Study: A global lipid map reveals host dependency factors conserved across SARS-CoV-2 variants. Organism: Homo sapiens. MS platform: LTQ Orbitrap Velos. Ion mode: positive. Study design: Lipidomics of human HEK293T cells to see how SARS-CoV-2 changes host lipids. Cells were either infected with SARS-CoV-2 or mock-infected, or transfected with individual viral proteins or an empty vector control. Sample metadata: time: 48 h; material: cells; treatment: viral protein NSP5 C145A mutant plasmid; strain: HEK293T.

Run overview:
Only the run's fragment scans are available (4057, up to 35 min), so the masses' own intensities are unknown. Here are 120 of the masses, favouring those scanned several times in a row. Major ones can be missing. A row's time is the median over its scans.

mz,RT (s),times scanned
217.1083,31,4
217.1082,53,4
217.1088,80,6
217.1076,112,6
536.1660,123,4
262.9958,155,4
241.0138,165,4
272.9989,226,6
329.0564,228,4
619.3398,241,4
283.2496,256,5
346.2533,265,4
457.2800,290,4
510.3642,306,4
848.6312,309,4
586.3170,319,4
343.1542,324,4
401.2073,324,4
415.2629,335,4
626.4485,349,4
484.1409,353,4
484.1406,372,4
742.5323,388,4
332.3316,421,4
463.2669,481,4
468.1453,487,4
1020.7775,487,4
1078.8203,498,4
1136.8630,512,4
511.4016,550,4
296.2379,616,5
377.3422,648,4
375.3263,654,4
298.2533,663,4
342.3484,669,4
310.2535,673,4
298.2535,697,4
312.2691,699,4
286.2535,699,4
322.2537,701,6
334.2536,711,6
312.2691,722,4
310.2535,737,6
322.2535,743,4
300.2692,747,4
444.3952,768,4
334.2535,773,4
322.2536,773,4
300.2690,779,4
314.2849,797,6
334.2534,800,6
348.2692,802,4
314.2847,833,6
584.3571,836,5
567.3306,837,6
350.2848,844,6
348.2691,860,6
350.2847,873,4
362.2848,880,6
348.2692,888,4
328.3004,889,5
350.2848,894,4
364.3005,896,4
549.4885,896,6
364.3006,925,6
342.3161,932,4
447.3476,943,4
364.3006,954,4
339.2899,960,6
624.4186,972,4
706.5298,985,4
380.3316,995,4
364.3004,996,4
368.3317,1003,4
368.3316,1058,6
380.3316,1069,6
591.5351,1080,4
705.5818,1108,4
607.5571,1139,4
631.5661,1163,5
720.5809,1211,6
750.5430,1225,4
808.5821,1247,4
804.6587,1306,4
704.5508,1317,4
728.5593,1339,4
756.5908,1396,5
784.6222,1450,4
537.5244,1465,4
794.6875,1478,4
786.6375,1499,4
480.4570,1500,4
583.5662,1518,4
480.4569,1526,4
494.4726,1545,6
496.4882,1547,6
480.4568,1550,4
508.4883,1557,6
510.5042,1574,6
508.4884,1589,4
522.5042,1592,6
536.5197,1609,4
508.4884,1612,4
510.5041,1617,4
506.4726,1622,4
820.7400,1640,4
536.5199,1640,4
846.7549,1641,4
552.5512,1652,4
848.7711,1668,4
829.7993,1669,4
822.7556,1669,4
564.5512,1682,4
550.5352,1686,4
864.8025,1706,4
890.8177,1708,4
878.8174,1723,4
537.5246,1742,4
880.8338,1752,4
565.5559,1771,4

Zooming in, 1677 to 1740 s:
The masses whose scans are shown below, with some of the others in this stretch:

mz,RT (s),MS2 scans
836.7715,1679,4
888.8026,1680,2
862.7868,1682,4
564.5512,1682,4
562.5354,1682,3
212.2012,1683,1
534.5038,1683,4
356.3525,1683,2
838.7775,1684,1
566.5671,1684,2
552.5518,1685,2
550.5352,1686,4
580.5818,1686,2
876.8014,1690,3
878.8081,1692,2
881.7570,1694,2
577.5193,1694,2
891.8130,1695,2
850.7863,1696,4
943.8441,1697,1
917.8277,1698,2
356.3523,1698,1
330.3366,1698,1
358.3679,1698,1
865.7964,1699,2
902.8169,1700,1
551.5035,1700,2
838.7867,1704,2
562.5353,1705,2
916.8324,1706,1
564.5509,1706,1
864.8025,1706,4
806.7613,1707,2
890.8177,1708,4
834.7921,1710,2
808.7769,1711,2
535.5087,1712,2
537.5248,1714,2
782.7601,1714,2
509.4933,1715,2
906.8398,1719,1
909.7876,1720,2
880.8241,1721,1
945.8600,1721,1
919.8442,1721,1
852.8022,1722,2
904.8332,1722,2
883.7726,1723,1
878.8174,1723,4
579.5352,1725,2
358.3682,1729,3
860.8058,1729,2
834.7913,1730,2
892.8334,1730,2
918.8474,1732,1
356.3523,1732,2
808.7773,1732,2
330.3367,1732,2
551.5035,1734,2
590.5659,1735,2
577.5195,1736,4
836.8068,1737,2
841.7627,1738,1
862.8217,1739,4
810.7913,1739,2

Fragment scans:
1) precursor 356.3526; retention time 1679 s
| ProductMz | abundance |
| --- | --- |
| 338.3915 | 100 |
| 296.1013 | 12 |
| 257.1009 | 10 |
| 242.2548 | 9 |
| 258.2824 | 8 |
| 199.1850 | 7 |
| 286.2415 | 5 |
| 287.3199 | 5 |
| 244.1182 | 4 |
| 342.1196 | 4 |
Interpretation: The ion is C22H46NO2+. Some main peaks are unassigned, so the spectrum may be mixed.

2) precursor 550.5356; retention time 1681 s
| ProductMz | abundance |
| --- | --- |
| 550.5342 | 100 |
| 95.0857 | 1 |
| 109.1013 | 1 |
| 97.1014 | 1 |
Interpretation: Best ion formula, uncertain: C39H68N+.
Annotated peaks: 95.0857 C7H11+; 97.1014 C7H13+; 109.1013 C8H13+; 550.5342 precursor

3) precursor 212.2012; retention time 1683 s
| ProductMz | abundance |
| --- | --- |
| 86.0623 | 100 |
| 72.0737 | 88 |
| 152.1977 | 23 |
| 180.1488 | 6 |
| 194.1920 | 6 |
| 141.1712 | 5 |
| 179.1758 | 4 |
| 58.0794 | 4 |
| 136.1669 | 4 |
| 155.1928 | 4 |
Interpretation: Best ion formula, uncertain: C13H26NO+. Some main peaks are unassigned, so the spectrum may be mixed.

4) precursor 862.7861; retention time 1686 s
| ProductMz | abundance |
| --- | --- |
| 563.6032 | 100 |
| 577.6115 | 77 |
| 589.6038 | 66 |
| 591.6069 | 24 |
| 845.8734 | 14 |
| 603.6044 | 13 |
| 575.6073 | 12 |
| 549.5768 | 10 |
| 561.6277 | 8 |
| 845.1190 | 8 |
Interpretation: Best ion formula, uncertain: C54H104NO6+. A better scan would help confirm this.

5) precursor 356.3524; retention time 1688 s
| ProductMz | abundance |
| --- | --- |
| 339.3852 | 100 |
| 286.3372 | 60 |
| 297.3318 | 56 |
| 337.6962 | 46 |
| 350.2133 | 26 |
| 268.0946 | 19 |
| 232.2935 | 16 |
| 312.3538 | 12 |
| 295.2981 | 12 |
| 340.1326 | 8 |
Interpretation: Best ion formula, uncertain: C22H46NO2+. Some main peaks are unassigned, so the spectrum may be mixed.

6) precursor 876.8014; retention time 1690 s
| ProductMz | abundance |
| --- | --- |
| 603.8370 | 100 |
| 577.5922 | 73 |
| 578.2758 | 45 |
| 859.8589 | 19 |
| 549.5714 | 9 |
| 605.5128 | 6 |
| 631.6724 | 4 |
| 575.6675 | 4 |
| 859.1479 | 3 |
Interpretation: The ion is C55H106NO6+. A better scan would help confirm this. Some main peaks are unassigned, so the spectrum may be mixed.

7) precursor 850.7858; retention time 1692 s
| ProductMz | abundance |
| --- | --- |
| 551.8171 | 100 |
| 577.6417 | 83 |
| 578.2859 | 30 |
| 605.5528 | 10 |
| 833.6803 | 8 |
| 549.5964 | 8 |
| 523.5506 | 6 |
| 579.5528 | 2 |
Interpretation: Best ion formula, uncertain: C53H104NO6+. A better scan would help confirm this. Some main peaks are unassigned, so the spectrum may be mixed.

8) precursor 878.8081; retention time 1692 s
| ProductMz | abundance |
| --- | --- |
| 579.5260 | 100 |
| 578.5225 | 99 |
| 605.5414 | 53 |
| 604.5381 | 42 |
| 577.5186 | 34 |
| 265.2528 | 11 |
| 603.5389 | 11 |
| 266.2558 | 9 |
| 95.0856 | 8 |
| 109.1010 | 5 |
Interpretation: Best ion formula, uncertain: C55H106NO6+. The selected precursor is its M+2 isotope peak.

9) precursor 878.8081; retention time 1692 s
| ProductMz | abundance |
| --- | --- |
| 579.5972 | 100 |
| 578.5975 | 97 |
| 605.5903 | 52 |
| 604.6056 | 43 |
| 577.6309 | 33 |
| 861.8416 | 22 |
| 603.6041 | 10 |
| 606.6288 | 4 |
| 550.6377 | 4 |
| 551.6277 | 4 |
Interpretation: Best ion formula, uncertain: C55H106NO6+. The selected precursor is its M+2 isotope peak.

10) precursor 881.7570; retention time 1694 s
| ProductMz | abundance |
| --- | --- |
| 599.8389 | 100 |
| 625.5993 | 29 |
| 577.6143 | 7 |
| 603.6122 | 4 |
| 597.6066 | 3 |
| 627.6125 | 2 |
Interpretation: The ion is C55H102NaO6+. A better scan would help confirm this. Some main peaks are unassigned, so the spectrum may be mixed.

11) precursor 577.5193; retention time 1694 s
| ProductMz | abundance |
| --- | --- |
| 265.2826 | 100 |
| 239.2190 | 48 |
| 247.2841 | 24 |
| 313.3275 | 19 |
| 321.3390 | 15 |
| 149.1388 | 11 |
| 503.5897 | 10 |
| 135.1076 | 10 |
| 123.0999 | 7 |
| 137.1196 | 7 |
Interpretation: Best ion formula, uncertain: C37H69O4+. A better scan would help confirm this. Some main peaks are unassigned, so the spectrum may be mixed.

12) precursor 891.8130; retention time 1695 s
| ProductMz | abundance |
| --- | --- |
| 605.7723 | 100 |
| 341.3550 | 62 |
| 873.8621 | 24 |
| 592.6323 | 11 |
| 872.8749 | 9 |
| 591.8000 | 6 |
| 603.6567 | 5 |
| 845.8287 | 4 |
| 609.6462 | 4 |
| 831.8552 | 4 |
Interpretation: Best ion formula, uncertain: C55H107N2O6+. Another ion of the same compound would help confirm this.

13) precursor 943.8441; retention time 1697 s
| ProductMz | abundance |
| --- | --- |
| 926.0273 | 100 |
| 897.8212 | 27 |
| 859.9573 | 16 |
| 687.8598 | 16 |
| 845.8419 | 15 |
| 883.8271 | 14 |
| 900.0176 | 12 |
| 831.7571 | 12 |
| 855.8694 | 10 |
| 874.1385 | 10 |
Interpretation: Best ion formula, uncertain: C59H111N2O6+. Another ion of the same compound would help confirm this.

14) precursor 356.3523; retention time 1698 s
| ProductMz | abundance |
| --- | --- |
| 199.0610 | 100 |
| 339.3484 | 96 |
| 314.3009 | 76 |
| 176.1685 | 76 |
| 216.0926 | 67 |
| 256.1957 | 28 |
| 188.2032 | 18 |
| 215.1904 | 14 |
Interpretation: Best ion formula, uncertain: C22H46NO2+.

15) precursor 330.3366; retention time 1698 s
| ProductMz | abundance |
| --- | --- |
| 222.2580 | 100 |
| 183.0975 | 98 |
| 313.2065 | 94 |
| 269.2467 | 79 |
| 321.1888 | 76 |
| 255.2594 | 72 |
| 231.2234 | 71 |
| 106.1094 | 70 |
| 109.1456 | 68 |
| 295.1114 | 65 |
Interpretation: Best ion formula, uncertain: C20H44NO2+. Some main peaks are unassigned, so the spectrum may be mixed.

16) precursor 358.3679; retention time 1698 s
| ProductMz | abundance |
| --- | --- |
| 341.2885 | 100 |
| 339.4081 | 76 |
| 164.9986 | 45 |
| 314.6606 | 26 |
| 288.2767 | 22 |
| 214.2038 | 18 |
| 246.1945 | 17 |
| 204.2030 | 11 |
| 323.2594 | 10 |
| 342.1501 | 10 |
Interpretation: Best ion formula, uncertain: C22H48NO2+.

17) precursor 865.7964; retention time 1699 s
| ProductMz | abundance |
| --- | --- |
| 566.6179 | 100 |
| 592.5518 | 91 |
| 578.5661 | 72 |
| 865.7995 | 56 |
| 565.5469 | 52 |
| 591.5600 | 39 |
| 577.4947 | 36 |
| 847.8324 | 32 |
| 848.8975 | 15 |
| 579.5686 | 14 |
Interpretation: Best ion formula, uncertain: C53H105N2O6+. A better scan would help confirm this.

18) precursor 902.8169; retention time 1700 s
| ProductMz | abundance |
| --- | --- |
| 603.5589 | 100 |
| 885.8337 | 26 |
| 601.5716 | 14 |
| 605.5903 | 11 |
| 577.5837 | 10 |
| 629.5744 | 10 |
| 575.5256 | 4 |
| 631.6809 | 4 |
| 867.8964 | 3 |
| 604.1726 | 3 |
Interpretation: The ion is C57H108NO6+. Class: Glycerolipids.
Annotated peaks: 605.5903 C40H77O3+; 629.5744 C38H77O6+

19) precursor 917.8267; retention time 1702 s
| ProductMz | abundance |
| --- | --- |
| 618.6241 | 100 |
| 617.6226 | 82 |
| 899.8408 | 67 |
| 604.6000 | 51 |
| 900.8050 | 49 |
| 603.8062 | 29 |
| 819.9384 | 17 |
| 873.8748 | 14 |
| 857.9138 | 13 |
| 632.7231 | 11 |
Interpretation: Best ion formula, uncertain: C57H109N2O6+. Another ion of the same compound would help confirm this.

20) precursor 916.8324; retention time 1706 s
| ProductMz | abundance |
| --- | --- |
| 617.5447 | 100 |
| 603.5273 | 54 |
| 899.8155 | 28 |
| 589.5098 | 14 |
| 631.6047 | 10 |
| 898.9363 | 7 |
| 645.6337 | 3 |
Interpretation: The ion is C58H110NO6+. A better scan would help confirm this.

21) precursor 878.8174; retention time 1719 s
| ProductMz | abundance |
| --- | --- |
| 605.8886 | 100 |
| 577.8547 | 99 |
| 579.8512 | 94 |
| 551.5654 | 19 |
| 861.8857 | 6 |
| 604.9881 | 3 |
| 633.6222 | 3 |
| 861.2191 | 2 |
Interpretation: Best ion formula, uncertain: C55H108NO6+. Some main peaks are unassigned, so the spectrum may be mixed.

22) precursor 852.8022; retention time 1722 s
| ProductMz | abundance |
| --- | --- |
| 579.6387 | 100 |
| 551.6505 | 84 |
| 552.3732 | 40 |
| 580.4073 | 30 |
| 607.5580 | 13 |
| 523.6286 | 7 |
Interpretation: Best ion formula, uncertain: C53H106NO6+.

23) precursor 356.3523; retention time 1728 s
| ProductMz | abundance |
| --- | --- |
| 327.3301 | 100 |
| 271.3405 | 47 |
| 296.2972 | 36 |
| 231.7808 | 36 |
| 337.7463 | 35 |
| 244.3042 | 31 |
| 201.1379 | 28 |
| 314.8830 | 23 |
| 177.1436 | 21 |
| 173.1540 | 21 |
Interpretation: Best ion formula, uncertain: C22H46NO2+. Some main peaks are unassigned, so the spectrum may be mixed.

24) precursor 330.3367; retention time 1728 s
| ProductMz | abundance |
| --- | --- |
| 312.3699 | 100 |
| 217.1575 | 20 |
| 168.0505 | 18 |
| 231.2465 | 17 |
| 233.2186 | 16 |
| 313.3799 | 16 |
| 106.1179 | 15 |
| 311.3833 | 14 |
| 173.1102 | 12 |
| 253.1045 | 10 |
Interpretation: Best ion formula, uncertain: C20H44NO2+. Some main peaks are unassigned, so the spectrum may be mixed.

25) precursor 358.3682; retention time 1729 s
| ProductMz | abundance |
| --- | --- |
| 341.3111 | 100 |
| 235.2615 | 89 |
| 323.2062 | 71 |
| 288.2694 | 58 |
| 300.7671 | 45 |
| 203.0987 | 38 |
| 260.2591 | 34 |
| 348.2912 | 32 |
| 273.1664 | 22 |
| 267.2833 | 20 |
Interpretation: The ion is C22H48NO2+.

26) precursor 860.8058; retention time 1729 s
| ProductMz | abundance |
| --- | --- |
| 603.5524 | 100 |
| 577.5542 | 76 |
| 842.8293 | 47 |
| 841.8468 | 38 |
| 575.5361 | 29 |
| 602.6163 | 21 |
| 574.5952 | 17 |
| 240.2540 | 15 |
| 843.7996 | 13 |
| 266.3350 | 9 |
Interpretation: Best ion formula, uncertain: C55H106NO5+.

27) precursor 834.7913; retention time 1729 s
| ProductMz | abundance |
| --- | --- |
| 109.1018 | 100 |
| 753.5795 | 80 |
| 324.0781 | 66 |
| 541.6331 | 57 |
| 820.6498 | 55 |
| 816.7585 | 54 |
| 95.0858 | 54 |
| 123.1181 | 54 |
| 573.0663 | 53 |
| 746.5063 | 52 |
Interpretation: Best ion formula, uncertain: C53H104NO5+.

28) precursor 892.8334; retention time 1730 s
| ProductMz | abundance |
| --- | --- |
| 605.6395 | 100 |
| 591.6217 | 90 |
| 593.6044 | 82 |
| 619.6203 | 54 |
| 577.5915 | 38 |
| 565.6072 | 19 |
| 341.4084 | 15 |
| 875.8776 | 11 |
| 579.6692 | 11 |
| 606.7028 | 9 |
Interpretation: The ion is C56H110NO6+. A better scan would help confirm this.

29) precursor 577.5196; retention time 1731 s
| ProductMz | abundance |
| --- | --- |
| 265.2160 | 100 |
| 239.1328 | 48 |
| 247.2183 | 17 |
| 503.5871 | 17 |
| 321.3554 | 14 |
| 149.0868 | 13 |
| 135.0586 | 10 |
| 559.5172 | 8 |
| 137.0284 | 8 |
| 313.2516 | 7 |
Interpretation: Best ion formula, uncertain: C37H69O4+.

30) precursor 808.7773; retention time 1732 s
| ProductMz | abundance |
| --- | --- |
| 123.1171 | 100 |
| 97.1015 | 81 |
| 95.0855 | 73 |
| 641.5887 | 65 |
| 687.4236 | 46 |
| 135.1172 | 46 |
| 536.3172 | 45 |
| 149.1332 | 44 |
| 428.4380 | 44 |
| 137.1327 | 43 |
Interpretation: Best ion formula, uncertain: C51H102NO5+.

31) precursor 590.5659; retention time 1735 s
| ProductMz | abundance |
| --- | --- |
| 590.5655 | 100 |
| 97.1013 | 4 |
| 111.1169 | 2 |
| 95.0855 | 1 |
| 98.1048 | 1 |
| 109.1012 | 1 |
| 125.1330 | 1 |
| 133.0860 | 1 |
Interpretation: Ranked ion formulas (unconfirmed): C42H72N+, score 0.84. If C42H72N+: fragments: 125.1330 C9H17+, 111.1169 C8H15+, 109.1012 C8H13+, 97.1013 C7H13+, 95.0855 C7H11+.

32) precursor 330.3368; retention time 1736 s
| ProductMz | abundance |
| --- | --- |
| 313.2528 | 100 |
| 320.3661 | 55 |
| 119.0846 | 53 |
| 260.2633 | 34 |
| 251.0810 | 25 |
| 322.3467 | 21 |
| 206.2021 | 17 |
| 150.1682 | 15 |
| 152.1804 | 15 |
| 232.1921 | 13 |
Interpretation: Best ion formula, uncertain: C20H44NO2+. Some main peaks are unassigned, so the spectrum may be mixed.

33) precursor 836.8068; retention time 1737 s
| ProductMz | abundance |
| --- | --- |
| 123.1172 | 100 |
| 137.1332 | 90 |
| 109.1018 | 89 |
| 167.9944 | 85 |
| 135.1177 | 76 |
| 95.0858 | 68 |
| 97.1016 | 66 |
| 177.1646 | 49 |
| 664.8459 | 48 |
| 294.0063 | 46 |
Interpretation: Best ion formula, uncertain: C53H106NO5+.
Annotated peaks: 95.0858 C7H11+; 97.1016 C7H13+; 109.1018 C8H13+; 123.1172 C9H15+; 135.1177 C10H15+; 137.1332 C10H17+; 177.1646 C13H21+

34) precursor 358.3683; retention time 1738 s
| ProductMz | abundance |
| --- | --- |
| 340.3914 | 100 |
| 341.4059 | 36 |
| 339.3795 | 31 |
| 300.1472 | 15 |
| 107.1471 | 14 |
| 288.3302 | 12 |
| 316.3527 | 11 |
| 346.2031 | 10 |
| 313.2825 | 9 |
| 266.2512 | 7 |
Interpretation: Best ion formula, uncertain: C22H48NO2+. Some main peaks are unassigned, so the spectrum may be mixed.

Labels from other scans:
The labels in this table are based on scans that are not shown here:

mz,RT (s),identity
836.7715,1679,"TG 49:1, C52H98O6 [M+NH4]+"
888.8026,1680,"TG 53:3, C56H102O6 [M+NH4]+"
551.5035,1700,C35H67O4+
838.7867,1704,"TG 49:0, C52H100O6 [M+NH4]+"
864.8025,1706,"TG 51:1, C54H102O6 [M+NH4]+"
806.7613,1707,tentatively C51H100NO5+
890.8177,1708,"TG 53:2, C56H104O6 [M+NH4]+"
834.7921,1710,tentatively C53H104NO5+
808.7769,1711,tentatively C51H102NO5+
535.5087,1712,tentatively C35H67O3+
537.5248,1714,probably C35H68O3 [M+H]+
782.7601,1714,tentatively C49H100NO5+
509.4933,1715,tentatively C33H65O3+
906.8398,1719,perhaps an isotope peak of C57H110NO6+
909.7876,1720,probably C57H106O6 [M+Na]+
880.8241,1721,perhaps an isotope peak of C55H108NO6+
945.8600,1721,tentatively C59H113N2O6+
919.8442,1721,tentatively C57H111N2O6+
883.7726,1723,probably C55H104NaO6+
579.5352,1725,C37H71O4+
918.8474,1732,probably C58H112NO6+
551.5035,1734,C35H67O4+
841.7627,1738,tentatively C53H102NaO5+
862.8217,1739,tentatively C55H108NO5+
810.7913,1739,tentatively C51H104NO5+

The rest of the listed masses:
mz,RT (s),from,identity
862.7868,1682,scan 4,tentatively C54H104NO6+
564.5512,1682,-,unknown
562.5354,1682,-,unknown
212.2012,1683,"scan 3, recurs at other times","tentatively C13H26NO+ (the spectrum may be mixed) (perhaps background, or a peak's tail)"
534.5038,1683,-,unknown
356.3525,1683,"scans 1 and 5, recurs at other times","probably C22H46NO2+ (the spectrum may be mixed) (perhaps background, or a peak's tail)"
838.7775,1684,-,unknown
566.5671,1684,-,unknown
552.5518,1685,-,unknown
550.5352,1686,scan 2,tentatively C39H68N+
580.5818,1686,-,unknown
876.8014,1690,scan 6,probably C55H106NO6+ (the spectrum may be mixed)
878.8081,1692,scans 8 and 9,perhaps an isotope peak of C55H106NO6+
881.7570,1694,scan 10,probably C55H102NaO6+ (the spectrum may be mixed)
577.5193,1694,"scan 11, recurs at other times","tentatively C37H69O4+ (the spectrum may be mixed) (perhaps background, or a peak's tail)"
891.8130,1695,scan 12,tentatively C55H107N2O6+
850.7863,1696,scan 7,tentatively C53H104NO6+ (the spectrum may be mixed)
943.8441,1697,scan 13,tentatively C59H111N2O6+
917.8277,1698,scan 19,tentatively C57H109N2O6+
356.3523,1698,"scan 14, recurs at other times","tentatively C22H46NO2+ (perhaps background, or a peak's tail)"
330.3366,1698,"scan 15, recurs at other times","tentatively C20H44NO2+ (the spectrum may be mixed) (perhaps background, or a peak's tail)"
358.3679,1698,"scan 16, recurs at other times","tentatively C22H48NO2+ (perhaps background, or a peak's tail)"
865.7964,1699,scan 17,tentatively C53H105N2O6+
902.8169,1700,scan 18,C57H108NO6+
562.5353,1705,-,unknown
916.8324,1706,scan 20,probably C58H110NO6+
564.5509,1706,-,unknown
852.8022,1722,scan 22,tentatively C53H106NO6+
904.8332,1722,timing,probably [M+NH4]+ of the molecule that gives 909.7876 (C57H106O6)
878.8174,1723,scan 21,tentatively C55H108NO6+ (the spectrum may be mixed)
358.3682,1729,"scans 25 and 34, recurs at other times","probably C22H48NO2+ (perhaps background, or a peak's tail)"
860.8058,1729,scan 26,tentatively C55H106NO5+
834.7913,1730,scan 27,tentatively C53H104NO5+
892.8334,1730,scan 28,probably C56H110NO6+
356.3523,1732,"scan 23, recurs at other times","tentatively C22H46NO2+ (the spectrum may be mixed) (perhaps background, or a peak's tail)"
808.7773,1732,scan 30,tentatively C51H102NO5+
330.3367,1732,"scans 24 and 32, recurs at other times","tentatively C20H44NO2+ (the spectrum may be mixed) (perhaps background, or a peak's tail)"
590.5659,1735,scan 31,unknown
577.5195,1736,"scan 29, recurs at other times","tentatively C37H69O4+ (perhaps background, or a peak's tail)"
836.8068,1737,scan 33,tentatively C53H106NO5+

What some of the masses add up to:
- At 1720 s, 2 masses probably come from one molecule, C57H106O6: 909.7876 [M+Na]+ and 904.8332 [M+NH4]+.